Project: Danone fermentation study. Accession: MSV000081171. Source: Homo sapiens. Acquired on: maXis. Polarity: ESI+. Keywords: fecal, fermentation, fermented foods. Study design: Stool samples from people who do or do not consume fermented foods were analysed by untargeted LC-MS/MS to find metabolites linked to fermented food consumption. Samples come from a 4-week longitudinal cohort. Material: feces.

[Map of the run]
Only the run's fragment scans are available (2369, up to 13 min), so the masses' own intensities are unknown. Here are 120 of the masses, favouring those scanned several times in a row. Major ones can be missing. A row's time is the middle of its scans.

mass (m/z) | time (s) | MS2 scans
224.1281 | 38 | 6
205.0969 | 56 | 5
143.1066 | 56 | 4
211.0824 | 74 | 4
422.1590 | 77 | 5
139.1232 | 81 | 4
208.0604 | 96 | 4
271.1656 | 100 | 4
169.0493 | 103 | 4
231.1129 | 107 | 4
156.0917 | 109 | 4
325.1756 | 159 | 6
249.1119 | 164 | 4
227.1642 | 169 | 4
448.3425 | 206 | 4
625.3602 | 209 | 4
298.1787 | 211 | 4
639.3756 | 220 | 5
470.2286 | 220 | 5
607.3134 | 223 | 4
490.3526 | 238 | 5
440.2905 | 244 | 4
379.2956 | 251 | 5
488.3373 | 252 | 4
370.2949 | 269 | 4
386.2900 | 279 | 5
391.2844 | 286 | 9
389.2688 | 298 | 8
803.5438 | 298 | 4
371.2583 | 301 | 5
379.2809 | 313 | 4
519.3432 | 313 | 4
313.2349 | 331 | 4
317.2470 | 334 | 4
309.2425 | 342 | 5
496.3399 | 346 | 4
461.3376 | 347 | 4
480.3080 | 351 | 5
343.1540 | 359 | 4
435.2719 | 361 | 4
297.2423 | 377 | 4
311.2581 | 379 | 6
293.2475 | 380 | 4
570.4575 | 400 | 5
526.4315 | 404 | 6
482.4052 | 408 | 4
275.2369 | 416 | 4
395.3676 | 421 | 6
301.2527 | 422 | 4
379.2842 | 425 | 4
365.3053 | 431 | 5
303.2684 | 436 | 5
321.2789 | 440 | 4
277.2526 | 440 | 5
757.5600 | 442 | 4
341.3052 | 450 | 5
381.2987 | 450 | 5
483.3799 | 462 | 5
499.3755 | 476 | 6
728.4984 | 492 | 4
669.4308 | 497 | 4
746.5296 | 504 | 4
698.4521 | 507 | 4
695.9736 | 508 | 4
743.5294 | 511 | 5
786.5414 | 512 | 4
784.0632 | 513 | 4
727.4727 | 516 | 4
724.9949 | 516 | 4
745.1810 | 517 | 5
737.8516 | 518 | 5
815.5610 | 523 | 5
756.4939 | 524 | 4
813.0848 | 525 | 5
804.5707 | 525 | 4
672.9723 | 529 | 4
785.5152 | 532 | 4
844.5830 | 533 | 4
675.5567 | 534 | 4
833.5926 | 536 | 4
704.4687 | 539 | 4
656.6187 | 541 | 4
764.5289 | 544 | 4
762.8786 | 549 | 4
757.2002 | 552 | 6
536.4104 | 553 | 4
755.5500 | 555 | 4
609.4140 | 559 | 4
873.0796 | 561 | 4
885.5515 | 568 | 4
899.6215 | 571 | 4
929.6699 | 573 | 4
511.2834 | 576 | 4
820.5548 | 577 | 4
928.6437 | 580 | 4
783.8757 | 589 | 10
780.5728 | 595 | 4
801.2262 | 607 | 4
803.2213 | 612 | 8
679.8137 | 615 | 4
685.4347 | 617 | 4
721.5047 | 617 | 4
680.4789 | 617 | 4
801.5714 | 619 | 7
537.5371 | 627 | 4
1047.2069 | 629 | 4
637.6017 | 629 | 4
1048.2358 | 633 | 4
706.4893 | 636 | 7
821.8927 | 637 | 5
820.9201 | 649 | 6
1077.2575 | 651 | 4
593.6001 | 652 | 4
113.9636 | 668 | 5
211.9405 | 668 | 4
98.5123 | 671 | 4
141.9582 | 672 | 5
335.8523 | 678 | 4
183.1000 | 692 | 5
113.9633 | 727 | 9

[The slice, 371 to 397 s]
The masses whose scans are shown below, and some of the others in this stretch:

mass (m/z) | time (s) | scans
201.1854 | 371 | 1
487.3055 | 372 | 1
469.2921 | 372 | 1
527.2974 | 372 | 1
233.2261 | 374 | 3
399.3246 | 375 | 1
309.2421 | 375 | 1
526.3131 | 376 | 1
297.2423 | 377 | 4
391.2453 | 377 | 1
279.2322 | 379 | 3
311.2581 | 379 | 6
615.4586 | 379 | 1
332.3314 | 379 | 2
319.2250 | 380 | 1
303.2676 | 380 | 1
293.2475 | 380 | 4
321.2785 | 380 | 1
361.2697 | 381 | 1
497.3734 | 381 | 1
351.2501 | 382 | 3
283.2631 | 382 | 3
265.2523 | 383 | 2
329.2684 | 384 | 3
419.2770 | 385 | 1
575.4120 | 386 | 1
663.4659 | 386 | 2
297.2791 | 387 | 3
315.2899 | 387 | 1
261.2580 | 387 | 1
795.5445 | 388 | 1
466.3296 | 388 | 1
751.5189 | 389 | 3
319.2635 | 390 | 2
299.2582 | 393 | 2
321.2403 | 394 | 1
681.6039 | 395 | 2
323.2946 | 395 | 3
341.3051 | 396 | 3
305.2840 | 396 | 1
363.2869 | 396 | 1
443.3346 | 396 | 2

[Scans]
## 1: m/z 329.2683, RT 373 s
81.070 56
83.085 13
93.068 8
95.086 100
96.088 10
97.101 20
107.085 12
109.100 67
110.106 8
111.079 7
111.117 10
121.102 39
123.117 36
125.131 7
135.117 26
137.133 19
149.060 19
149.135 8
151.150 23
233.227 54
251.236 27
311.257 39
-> [M+H]+ of C19H36O4; a weak lead is Avocadene 1-acetate, C=CCCCCCCCCCCCC(O)CC(O)COC(C)=O or something close to it. Confidence 0.66. Likely class: Fatty Acyls.
Peaks:
  251.236: C17H31O+
  137.133: C10H17+
  135.117: C10H15+
  123.117: C9H15+
  121.102: C9H13+
  111.117: C8H15+
  109.100: C8H13+
  107.085: C8H11+
  97.101: C7H13+
  95.086: C7H11+
  83.085: C6H11+
  81.070: C6H9+

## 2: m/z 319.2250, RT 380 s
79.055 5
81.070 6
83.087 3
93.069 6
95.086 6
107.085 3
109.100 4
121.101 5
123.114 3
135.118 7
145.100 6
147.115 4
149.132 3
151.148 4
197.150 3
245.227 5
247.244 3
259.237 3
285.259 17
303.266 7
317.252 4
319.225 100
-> Best ion formula, uncertain: C18H32NaO3+. Another ion of the same compound would help confirm this.

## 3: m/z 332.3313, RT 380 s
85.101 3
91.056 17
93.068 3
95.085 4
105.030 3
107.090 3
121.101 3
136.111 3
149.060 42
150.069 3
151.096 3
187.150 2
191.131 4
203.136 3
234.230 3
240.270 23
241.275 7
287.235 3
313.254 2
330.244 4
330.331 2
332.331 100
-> Best ion formula, uncertain: C23H42N+.

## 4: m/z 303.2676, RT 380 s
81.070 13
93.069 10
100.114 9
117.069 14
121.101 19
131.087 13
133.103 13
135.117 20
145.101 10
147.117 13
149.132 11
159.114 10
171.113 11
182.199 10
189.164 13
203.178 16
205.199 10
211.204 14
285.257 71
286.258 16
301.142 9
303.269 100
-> Best ion formula, uncertain: C21H35O+. Confidence 0.90.
Peaks:
  303.269: C21H35O+ precursor
  285.257: C21H33+
  189.164: C14H21+
  149.132: C11H17+
  147.117: C11H15+
  145.101: C11H13+
  135.117: C10H15+
  121.101: C9H13+
  117.069: C9H9+
  93.069: C7H9+
  81.070: C6H9+

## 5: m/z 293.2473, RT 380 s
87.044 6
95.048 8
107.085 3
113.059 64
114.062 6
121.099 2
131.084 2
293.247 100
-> Ion formula C19H33O2+; adduct and structure open. Confidence 0.98.
Structure candidates for C19H32O2 [M+H]+, most likely first:
  2-methyl-4-tetradec-13-enyl-2H-furan-5-one, C=CCCCCCCCCCCCCC1=CC(C)OC1=O, p=0.07
  none of these, p=0.93
Peaks:
  293.247: C19H33O2+ precursor
  113.059: C6H9O2+
  107.085: C8H11+
  95.048: C6H7O+
  87.044: C4H7O2+

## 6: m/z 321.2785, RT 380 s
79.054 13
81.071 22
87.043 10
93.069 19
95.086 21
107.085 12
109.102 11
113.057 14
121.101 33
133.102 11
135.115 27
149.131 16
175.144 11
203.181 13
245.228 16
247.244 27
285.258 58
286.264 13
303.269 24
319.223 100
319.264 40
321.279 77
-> Likely formula C21H36O2 ([M+H]+, ion C21H37O2+).

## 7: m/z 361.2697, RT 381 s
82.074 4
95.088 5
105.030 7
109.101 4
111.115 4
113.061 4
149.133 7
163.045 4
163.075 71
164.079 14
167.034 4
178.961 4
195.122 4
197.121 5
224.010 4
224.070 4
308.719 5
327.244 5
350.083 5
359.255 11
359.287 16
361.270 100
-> Small ions: 109.101 C8H13+. Candidate ion formulas, none certain: C18H37N2O5+, score 0.22. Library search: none.

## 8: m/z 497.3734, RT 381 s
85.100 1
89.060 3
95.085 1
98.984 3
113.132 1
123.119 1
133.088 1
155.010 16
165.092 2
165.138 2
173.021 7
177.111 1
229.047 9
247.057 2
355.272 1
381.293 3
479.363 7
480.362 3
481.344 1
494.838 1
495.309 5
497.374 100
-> Mass differences fit H2O to 479.363. Small ions: 165.138 C10H17N2+, 113.132 C8H17+, 89.060 C4H9O2+. No formula scored well. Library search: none.

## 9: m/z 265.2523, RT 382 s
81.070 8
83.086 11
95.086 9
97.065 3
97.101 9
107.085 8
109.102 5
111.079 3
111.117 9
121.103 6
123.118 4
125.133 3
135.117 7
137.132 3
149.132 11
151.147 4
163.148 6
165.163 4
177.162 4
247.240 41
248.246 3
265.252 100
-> Ion formula C18H33O+; adduct and structure open. Confidence 1.00. Likely class: Fatty Acyls.
Peaks:
  265.252: C18H33O+ precursor
  163.148: C12H19+
  149.132: C11H17+
  137.132: C10H17+
  135.117: C10H15+
  125.133: C9H17+
  111.117: C8H15+
  109.102: C8H13+
  107.085: C8H11+
  97.101: C7H13+
  97.065: C6H9O+
  95.086: C7H11+
  83.086: C6H11+
  81.070: C6H9+

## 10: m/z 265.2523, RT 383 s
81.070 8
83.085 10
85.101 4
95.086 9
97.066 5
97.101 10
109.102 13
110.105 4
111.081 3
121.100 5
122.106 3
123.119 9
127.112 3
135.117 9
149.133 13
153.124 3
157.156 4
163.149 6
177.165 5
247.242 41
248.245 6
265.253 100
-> Likely formula C18H34O2 ([M+H-H2O]+, ion C18H33O+). Confidence 0.80. Likely class: Fatty Acyls.
Peaks:
  265.253: C18H33O+ precursor
  247.242: C18H31+
  163.149: C12H19+
  149.133: C11H17+
  135.117: C10H15+
  127.112: C8H15O+
  121.100: C9H13+
  111.081: C7H11O+
  109.102: C8H13+
  97.101: C7H13+
  95.086: C7H11+
  85.101: C6H13+
  83.085: C6H11+
  81.070: C6H9+

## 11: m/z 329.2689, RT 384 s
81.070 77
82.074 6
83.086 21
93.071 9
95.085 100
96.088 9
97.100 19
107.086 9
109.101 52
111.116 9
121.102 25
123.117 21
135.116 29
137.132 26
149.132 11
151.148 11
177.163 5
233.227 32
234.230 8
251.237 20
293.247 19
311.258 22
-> [M+H]+ of C19H36O4; a weak lead is Avocadene 1-acetate, C=CCCCCCCCCCCCC(O)CC(O)COC(C)=O or something close to it. Confidence 0.67. Likely class: Fatty Acyls.
Peaks:
  311.258: C19H35O3+
  293.247: C19H33O2+
  251.237: C17H31O+
  233.227: C17H29+
  177.163: C13H21+
  151.148: C11H19+
  149.132: C11H17+
  137.132: C10H17+
  135.116: C10H15+
  123.117: C9H15+
  121.102: C9H13+
  111.116: C8H15+
  109.101: C8H13+
  107.086: C8H11+
  97.100: C7H13+
  95.085: C7H11+
  93.071: C7H9+
  83.086: C6H11+
  81.070: C6H9+

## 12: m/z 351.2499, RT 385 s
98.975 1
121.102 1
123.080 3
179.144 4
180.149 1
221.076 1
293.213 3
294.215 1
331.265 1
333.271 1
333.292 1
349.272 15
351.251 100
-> This mass peaks at the same time as that of scan 1, and together they fit one molecule, C19H36O4, as [M+H]+ there and [M+Na]+ here. That would make the ion C19H36NaO4+.

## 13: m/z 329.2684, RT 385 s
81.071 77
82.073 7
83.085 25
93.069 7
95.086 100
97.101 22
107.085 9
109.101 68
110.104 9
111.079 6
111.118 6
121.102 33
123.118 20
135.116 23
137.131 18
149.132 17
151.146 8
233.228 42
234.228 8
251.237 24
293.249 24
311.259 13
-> [M+H]+ of C19H36O4; a weak lead is Avocadene 1-acetate, C=CCCCCCCCCCCCC(O)CC(O)COC(C)=O or something close to it. Confidence 0.67. Likely class: Fatty Acyls.
Peaks:
  251.237: C17H31O+
  149.132: C11H17+
  137.131: C10H17+
  135.116: C10H15+
  123.118: C9H15+
  121.102: C9H13+
  109.101: C8H13+
  107.085: C8H11+
  97.101: C7H13+
  95.086: C7H11+
  93.069: C7H9+
  83.085: C6H11+
  81.071: C6H9+

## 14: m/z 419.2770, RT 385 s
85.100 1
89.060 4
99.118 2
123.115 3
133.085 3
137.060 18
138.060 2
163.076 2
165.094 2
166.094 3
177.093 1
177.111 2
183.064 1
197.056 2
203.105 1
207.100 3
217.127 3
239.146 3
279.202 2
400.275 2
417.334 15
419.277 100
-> Small ions: 137.060 C8H9O2+, 89.060 C4H9O2+. No formula scored well. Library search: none.

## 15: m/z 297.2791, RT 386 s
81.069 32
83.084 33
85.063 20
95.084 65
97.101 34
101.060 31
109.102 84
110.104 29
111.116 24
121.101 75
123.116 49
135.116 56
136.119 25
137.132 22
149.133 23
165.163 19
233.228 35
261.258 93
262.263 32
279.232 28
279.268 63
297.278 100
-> Likely formula C19H36O2 ([M+H]+, ion C19H37O2+). Confidence 0.73.
Peaks:
  297.278: C19H37O2+ precursor
  279.268: C19H35O+
  261.258: C19H33+
  165.163: C12H21+
  149.133: C11H17+
  137.132: C10H17+
  135.116: C10H15+
  123.116: C9H15+
  121.101: C9H13+
  111.116: C8H15+
  109.102: C8H13+
  101.060: C5H9O2+
  97.101: C7H13+
  95.084: C7H11+

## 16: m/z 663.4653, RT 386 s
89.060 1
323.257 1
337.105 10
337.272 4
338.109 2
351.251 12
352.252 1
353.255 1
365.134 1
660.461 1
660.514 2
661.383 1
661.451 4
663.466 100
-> Best ion formula, uncertain: C33H68NaO11+. Another ion of the same compound would help confirm this.

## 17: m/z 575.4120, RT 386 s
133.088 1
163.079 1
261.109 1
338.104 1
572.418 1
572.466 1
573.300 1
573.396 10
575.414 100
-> Best ion formula, uncertain: C29H60NaO9+. Another ion of the same compound would help confirm this.

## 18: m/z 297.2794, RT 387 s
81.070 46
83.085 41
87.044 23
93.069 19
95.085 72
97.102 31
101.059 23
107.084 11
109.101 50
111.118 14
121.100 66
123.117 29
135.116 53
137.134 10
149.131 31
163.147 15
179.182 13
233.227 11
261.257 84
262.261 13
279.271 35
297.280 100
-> Likely formula C19H36O2 ([M+H]+, ion C19H37O2+). Confidence 0.75.
Peaks:
  297.280: C19H37O2+ precursor
  261.257: C19H33+
  233.227: C17H29+
  163.147: C12H19+
  135.116: C10H15+
  123.117: C9H15+
  121.100: C9H13+
  109.101: C8H13+
  107.084: C8H11+
  101.059: C5H9O2+
  97.102: C7H13+
  95.085: C7H11+
  93.069: C7H9+
  87.044: C4H7O2+
  83.085: C6H11+
  81.070: C6H9+

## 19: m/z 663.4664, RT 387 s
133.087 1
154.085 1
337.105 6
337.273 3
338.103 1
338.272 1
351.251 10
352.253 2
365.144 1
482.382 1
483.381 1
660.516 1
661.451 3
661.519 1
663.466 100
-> Best ion formula, uncertain: C33H68NaO11+. Another ion of the same compound would help confirm this.

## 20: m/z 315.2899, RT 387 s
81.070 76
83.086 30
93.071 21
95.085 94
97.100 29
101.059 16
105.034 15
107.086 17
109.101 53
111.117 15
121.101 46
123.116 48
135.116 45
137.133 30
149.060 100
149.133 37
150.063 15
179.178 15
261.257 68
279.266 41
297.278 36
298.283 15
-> Likely formula C19H38O3 ([M+H]+, ion C19H39O3+). Confidence 0.90.
Peaks:
  297.278: C19H37O2+
  261.257: C19H33+
  149.133: C11H17+
  137.133: C10H17+
  135.116: C10H15+
  123.116: C9H15+
  121.101: C9H13+
  111.117: C8H15+
  109.101: C8H13+
  107.086: C8H11+
  101.059: C5H9O2+
  97.100: C7H13+
  95.085: C7H11+
  83.086: C6H11+
  81.070: C6H9+

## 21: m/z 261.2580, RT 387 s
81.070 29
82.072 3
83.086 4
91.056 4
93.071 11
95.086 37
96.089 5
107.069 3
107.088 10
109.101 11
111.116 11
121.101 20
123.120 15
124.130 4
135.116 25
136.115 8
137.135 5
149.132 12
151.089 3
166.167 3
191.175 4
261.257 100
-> Elutes with scan 15, and together they fit one molecule, C19H36O2, as [M+H]+ there and [M+H-2H2O]+ here. That would make the ion C19H33+.
Peaks:
  261.257: C19H33+ precursor
  149.132: C11H17+
  135.116: C10H15+
  121.101: C9H13+
  109.101: C8H13+
  95.086: C7H11+
  93.071: C7H9+
  83.086: C6H11+
  81.070: C6H9+

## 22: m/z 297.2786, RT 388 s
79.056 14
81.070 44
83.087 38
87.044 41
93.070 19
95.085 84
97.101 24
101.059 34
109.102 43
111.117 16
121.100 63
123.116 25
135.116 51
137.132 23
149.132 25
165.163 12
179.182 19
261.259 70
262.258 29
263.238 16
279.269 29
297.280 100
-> Comes out with scan 20, and the two masses fit one molecule, C19H38O3, as [M+H]+ there and [M+H-H2O]+ here. The ion is then C19H37O2+.
Peaks:
  297.280: C19H37O2+ precursor
  279.269: C19H35O+
  165.163: C12H21+
  149.132: C11H17+
  137.132: C10H17+
  135.116: C10H15+
  123.116: C9H15+
  111.117: C8H15+
  109.102: C8H13+
  101.059: C5H9O2+
  97.101: C7H13+
  95.085: C7H11+
  93.070: C7H9+
  87.044: C4H7O2+
  81.070: C6H9+

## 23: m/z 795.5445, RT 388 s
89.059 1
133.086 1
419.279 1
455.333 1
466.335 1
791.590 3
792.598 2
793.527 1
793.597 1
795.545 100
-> Best ion formula, uncertain: C39H80NaO14+. Another ion of the same compound would help confirm this.

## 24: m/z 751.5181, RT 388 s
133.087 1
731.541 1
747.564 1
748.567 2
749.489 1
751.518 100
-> Best ion formula, uncertain: C37H76NaO13+. Another ion of the same compound would help confirm this.

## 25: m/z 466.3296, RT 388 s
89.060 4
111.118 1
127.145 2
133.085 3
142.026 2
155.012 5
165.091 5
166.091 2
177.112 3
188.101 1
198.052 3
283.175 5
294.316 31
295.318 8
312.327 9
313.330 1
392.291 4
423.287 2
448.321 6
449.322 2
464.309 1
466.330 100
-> Likely formula C23H48NO6P ([M+H]+, ion C23H49NO6P+). Confidence 0.94. Likely class: Glycerophospholipids.
Peaks:
  466.330: C23H49NO6P+ precursor
  423.287: C21H44O6P+
  392.291: C20H43NO4P+
  312.327: C20H42NO+
  294.316: C20H40N+
  198.052: C5H13NO5P+
  165.091: C10H13O2+
  142.026: C2H9NO4P+

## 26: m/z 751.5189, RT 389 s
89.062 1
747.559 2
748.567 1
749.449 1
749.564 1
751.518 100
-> Best ion formula, uncertain: C37H76NaO13+. Another ion of the same compound would help confirm this.

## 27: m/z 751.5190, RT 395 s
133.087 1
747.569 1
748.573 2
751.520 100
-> Ion formula C37H76NaO13+; adduct and structure open. Another ion of the same compound would help confirm this.

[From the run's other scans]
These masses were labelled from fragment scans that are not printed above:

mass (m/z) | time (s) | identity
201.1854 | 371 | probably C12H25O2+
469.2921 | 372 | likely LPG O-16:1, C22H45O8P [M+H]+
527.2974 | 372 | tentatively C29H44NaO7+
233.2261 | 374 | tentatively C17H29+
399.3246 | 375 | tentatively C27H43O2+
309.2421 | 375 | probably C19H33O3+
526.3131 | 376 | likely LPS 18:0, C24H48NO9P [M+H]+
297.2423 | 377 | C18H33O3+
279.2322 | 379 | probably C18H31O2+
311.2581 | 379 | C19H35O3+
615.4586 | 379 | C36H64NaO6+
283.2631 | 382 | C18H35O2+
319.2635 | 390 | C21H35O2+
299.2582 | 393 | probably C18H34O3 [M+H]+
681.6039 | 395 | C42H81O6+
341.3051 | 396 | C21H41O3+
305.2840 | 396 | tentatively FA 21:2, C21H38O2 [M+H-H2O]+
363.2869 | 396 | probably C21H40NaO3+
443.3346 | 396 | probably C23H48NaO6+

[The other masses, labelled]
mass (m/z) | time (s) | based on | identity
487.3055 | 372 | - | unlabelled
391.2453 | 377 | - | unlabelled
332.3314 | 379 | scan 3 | tentatively C23H42N+
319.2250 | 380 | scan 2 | tentatively C18H32NaO3+
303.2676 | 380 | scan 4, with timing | probably [M+H-H2O]+ of the molecule that gives 321.2785 (C21H36O2)
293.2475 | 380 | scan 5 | C19H33O2+
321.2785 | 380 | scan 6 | probably C21H36O2 [M+H]+
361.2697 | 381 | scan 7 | unlabelled
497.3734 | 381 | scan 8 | unlabelled
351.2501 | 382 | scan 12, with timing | probably [M+Na]+ of the molecule that gives 329.2684 (tentatively Avocadene 1-acetate or an isomer)
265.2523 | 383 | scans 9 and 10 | probably C18H34O2 [M+H-H2O]+
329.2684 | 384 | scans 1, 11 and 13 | tentatively Avocadene 1-acetate or an isomer, C19H36O4 [M+H]+
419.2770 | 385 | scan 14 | unlabelled
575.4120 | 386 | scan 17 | tentatively C29H60NaO9+
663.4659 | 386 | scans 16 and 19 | tentatively C33H68NaO11+
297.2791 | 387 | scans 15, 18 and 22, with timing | probably [M+H-H2O]+ of the molecule that gives 315.2899 (C19H38O3)
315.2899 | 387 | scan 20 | probably C19H38O3 [M+H]+
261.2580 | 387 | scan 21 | probably C19H33+
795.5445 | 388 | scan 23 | tentatively C39H80NaO14+
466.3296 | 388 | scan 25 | probably C23H48NO6P [M+H]+
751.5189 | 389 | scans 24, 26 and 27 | tentatively C37H76NaO13+
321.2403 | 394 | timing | probably [M+Na]+ of the molecule that gives 299.2582 (C18H34O3)
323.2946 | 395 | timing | probably [M+H]+ of the molecule that gives 305.2840 (tentatively FA 21:2)

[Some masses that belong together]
- At 380 s, 2 masses probably come from one molecule, C21H36O2: 321.2785 [M+H]+ and 303.2676 [M+H-H2O]+.
- At 384 s, 2 masses probably come from one molecule, tentatively Avocadene 1-acetate or an isomer (C19H36O4): 329.2684 [M+H]+ and 351.2501 [M+Na]+.
- At 387 s, 2 masses probably come from one molecule, C19H38O3: 315.2899 [M+H]+ and 297.2791 [M+H-H2O]+.
- At 393 s, 2 masses probably come from one molecule, C18H34O3: 299.2582 [M+H]+ and 321.2403 [M+Na]+.
- At 396 s, 2 masses probably come from one molecule, tentatively FA 21:2 (C21H38O2): 305.2840 [M+H-H2O]+ and 323.2946 [M+H]+.